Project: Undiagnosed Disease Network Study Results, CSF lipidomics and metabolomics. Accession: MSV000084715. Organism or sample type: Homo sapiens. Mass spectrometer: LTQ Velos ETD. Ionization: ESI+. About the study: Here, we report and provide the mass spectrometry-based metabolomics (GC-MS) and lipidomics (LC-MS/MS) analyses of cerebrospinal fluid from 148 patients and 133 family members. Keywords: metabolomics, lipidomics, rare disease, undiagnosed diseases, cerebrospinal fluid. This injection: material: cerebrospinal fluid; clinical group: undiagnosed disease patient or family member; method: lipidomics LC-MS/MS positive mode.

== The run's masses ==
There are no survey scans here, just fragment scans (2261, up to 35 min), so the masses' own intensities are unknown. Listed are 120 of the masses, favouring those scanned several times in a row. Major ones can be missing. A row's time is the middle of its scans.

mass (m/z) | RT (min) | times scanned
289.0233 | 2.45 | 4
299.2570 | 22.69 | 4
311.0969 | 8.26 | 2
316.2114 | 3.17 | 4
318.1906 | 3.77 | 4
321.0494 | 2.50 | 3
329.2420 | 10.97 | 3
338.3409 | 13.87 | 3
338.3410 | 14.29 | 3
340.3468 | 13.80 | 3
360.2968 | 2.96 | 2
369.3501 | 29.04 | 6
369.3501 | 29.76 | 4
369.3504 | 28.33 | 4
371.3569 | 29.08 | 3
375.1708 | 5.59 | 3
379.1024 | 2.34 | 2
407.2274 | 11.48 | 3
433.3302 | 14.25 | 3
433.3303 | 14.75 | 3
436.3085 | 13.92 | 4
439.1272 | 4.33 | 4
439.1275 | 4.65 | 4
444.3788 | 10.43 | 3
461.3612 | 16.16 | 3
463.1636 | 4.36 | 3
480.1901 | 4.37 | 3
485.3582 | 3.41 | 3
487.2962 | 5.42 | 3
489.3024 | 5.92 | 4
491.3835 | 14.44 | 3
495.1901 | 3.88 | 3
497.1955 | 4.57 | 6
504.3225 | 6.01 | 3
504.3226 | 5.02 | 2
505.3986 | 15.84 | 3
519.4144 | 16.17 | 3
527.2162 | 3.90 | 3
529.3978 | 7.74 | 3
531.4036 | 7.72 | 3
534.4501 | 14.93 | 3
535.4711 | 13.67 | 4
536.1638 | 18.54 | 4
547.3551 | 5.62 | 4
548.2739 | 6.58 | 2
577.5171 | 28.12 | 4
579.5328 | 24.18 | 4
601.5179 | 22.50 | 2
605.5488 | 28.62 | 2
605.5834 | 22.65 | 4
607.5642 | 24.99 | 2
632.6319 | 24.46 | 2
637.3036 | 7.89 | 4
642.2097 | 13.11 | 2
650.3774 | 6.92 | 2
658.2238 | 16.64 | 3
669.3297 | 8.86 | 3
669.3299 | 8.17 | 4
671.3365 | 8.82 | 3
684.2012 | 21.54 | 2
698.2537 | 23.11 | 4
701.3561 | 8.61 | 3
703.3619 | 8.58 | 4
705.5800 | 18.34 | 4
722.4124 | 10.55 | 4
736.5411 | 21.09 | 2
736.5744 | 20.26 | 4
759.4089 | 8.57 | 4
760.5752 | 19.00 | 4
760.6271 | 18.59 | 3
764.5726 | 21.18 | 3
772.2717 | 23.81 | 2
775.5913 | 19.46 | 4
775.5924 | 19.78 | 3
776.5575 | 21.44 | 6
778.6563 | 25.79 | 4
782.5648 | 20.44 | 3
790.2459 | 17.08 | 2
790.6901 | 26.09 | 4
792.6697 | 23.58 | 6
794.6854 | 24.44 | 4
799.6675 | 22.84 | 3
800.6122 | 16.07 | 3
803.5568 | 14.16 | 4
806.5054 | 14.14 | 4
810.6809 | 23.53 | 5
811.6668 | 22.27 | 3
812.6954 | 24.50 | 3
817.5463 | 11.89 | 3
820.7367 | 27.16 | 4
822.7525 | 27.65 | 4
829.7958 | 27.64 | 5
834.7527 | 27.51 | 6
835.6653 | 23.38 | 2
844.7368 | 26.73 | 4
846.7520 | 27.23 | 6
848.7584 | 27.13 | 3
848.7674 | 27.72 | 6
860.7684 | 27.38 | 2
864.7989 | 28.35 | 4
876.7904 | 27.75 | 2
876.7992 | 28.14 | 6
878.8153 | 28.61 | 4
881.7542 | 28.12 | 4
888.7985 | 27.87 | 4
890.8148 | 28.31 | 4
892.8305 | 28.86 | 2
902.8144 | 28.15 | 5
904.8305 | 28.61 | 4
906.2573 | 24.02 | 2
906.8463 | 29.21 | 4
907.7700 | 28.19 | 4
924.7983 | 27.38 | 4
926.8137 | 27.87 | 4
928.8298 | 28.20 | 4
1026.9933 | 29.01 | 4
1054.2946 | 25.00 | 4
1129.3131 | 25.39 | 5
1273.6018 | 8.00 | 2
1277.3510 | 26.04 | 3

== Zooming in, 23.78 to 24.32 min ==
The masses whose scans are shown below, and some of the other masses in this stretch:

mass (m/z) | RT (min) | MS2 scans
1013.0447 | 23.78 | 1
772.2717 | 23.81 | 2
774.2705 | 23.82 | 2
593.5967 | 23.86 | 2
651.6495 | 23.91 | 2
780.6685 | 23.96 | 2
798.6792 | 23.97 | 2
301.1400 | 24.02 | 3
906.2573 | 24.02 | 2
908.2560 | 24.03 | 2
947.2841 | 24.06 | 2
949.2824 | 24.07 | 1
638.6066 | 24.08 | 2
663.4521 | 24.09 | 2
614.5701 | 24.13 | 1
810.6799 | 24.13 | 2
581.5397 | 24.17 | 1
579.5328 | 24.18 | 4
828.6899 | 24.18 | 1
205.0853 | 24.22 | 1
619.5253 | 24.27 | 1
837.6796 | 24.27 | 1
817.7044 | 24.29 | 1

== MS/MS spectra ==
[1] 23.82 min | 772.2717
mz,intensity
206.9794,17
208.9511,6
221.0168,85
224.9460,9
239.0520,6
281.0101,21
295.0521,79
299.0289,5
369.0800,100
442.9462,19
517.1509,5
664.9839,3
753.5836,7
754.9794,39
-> Reads as siloxane background ion. This scan alone may not settle the call. Estimated probability 0.93.

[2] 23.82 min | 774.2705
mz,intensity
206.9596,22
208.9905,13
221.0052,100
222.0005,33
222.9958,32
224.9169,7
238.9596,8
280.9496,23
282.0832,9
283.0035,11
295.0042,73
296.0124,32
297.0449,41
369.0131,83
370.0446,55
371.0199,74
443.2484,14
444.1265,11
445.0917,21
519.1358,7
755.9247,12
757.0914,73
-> Reads as siloxane background ion. This scan alone may not settle the call. Estimated probability 0.93.

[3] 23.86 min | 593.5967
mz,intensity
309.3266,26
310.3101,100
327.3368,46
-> Likely CCCCCCCCCCCCCCCCCC(=O)NCCNC(=O)CCCCCCCCCCCCCCCCC or a close isomer (C38H76N2O2, [M+H]+). Estimated probability 0.75.
Annotated peaks: 327.3368 = C20H43N2O+ | 310.3101 = C20H40NO+ | 309.3266 = C20H41N2+

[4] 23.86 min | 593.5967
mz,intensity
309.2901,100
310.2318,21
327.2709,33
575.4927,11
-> Likely CCCCCCCCCCCCCCCCCC(=O)NCCNC(=O)CCCCCCCCCCCCCCCCC or a close isomer (C38H76N2O2, [M+H]+). This scan alone may not settle the call. Estimated probability 0.71.
Annotated peaks: 309.2901 = C19H37N2O+

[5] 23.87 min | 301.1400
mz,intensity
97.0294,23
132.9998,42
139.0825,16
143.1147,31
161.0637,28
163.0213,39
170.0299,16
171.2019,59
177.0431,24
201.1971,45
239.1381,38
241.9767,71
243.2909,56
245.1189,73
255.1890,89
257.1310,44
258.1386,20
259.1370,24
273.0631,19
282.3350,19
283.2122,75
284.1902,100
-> Ion formula probably C16H22NaO4+. This scan alone may not settle the call.

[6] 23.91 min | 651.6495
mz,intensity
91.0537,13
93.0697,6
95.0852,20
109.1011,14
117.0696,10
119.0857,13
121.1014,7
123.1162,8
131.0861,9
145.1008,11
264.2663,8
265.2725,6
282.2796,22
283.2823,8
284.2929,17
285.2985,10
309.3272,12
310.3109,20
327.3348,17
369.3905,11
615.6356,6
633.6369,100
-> Fragments with one fitting formula: 145.1008 C11H13+, 131.0861 C10H11+, 123.1162 C9H15+, 121.1014 C9H13+, 119.0857 C9H11+, 117.0696 C9H9+, 109.1011 C8H13+, 95.0852 C7H11+, 93.0697 C7H9+, 91.0537 C7H7+.

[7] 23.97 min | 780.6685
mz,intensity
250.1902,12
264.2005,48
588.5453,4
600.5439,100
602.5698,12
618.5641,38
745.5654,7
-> Composition C47H90NO7+; not identified further. This scan alone may not settle the call.

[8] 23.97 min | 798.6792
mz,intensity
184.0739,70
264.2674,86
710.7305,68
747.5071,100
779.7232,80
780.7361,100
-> hexosylceramide; HexCer 18:1;O2/23:0; C47H91NO8; [M+H]+.
Annotated peaks: 264.2674 = C18H34N+

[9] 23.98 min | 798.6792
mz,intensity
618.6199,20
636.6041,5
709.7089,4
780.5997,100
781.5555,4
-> Ion formula probably C47H92NO8+.

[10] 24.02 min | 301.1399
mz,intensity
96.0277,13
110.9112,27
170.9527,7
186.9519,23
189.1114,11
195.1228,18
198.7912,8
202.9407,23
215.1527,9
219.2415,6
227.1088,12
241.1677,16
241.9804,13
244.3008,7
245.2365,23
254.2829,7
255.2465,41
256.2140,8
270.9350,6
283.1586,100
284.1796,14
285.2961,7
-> Ion formula probably C16H22NaO4+. This scan alone may not settle the call.

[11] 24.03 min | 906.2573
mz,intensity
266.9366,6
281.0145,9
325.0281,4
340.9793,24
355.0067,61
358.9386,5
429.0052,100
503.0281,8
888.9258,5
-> Reads as siloxane background ion. This scan alone may not settle the call. Estimated probability 0.93.

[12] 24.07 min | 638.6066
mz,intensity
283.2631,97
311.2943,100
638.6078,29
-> Composition C40H80NO4+; not identified further. Estimated probability 0.95.
Annotated peaks: 638.6078 = precursor | 311.2943 = C20H39O2+ | 283.2631 = C18H35O2+

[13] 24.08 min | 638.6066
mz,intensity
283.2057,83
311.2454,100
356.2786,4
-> Ion formula probably C40H80NO4+. Estimated probability 0.85.

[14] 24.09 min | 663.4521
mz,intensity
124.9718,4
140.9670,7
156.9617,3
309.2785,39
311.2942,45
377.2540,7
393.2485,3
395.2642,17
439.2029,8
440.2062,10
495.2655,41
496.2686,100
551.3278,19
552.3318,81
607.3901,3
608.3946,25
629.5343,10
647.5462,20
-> Ion formula probably C42H64O4P+.

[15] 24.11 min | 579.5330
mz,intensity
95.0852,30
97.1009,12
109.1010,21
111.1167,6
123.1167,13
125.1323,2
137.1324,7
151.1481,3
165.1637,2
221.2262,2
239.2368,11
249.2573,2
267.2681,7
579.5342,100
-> Composition C37H71O4+; not identified further. Estimated probability 1.00.
Annotated peaks: 579.5342 = precursor | 267.2681 = C18H35O+ | 249.2573 = C18H33+ | 239.2368 = C16H31O+ | 221.2262 = C16H29+ | 165.1637 = C12H21+ | 151.1481 = C11H19+ | 137.1324 = C10H17+ | 125.1323 = C9H17+ | 123.1167 = C9H15+ | 111.1167 = C8H15+ | 109.1010 = C8H13+ | 97.1009 = C7H13+ | 95.0852 = C7H11+

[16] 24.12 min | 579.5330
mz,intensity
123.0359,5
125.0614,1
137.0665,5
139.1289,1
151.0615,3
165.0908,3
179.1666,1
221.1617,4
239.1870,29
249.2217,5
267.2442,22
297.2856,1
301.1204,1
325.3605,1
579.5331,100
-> Composition C37H71O4+; not identified further. This scan alone may not settle the call.

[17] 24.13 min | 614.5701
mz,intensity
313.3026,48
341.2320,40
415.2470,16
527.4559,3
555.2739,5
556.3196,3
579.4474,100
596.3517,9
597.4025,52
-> Ion formula probably C37H76NO5+. This scan alone may not settle the call.

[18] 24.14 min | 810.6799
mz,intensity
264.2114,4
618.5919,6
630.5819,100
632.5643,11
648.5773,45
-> A weak lead: HexCer 42:1;O3, C48H93NO9, [M+H-H2O]+. Estimated probability 0.56.
Annotated peaks: 648.5773 = C37H78NO7+ | 630.5819 = C41H76NO3+

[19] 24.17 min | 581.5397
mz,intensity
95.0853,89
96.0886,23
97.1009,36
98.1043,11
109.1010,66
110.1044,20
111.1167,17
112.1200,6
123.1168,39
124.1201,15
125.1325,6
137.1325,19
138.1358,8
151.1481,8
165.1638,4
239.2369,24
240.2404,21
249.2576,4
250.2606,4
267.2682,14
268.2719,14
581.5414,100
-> Fragments with one fitting formula: 151.1481 C11H19+, 137.1325 C10H17+, 125.1325 C9H17+, 123.1168 C9H15+, 111.1167 C8H15+, 109.1010 C8H13+, 97.1009 C7H13+, 95.0853 C7H11+.

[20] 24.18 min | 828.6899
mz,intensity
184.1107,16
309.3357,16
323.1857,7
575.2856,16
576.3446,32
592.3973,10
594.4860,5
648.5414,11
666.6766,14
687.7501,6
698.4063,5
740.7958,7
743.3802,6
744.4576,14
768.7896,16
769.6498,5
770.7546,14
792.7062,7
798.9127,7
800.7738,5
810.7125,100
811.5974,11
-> Ion formula probably C48H94NO9+. Another ion of the same compound would help confirm this. Much of the strong signal is not assigned to this ion.

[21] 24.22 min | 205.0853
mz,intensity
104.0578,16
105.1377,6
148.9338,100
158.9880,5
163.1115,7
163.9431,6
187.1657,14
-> Ion formula probably C12H13O3+. This scan alone may not settle the call. Much of the strong signal is not assigned to this ion.

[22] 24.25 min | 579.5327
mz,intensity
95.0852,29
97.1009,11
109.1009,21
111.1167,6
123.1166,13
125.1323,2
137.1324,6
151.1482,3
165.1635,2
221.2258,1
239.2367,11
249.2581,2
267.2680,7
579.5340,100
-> Composition C37H71O4+; not identified further. Estimated probability 1.00.
Annotated peaks: 579.5340 = precursor | 267.2680 = C18H35O+ | 249.2581 = C18H33+ | 239.2367 = C16H31O+ | 221.2258 = C16H29+ | 165.1635 = C12H21+ | 151.1482 = C11H19+ | 137.1324 = C10H17+ | 125.1323 = C9H17+ | 123.1166 = C9H15+ | 111.1167 = C8H15+ | 109.1009 = C8H13+ | 97.1009 = C7H13+ | 95.0852 = C7H11+

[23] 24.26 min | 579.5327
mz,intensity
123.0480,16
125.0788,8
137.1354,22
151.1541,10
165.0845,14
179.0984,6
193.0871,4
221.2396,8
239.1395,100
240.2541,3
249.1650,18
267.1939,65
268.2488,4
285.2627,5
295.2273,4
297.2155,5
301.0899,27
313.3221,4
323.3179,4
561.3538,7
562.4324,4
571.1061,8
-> Composition C37H71O4+; not identified further. This scan alone may not settle the call.

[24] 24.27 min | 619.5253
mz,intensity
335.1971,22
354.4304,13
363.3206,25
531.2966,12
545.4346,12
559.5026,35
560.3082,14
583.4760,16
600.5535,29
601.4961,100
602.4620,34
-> Ion formula probably C37H72NaO5+. Another ion of the same compound would help confirm this.

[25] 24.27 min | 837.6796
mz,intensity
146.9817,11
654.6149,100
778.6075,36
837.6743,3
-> Likely the lipid SM 42:1;O2 (C47H95N2O6P, [M+Na]+). Estimated probability 0.83.
Annotated peaks: 837.6743 = precursor | 778.6075 = C44H86NNaO6P+ (loss of C3H9N) | 146.9817 = C2H5NaO4P+

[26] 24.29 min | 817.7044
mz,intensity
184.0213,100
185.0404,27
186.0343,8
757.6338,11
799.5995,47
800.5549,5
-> Ion formula probably C47H96N2O6P+. What was isolated is the M+2 isotope of that ion.

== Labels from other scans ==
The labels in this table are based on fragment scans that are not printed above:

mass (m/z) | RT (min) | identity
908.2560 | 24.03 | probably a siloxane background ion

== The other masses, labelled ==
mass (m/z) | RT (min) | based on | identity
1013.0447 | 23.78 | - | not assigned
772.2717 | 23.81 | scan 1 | probably a siloxane background ion
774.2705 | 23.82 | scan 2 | probably a siloxane background ion
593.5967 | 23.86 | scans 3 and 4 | likely CCCCCCCCCCCCCCCCCC(=O)NCCNC(=O)CCCCCCCCCCCCCCCCC or an isomer, C38H76N2O2 [M+H]+, usually a lab contaminant
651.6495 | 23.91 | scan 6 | not assigned
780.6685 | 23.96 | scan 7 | probably C47H90NO7+
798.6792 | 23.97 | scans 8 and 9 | HexCer 18:1;O2/23:0, C47H91NO8 [M+H]+
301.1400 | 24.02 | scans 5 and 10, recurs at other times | tentatively C16H22NaO4+ (perhaps background, or a peak's tail)
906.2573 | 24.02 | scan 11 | probably a siloxane background ion
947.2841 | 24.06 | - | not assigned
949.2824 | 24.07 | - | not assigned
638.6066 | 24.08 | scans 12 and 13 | C40H80NO4+
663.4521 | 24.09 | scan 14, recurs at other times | tentatively C42H64O4P+ (perhaps background, or a peak's tail)
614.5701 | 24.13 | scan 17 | tentatively C37H76NO5+
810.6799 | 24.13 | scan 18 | tentatively HexCer 42:1;O3, C48H93NO9 [M+H-H2O]+
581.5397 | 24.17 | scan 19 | not assigned
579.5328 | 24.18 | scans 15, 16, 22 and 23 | C37H71O4+
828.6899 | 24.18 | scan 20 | tentatively C48H94NO9+ (the spectrum may be mixed)
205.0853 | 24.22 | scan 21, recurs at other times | tentatively C12H13O3+ (the spectrum may be mixed) (perhaps background, or a peak's tail)
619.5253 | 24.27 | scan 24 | tentatively C37H72NaO5+
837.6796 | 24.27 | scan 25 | likely SM 42:1;O2, C47H95N2O6P [M+Na]+
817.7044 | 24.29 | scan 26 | perhaps an isotope peak of C47H96N2O6P+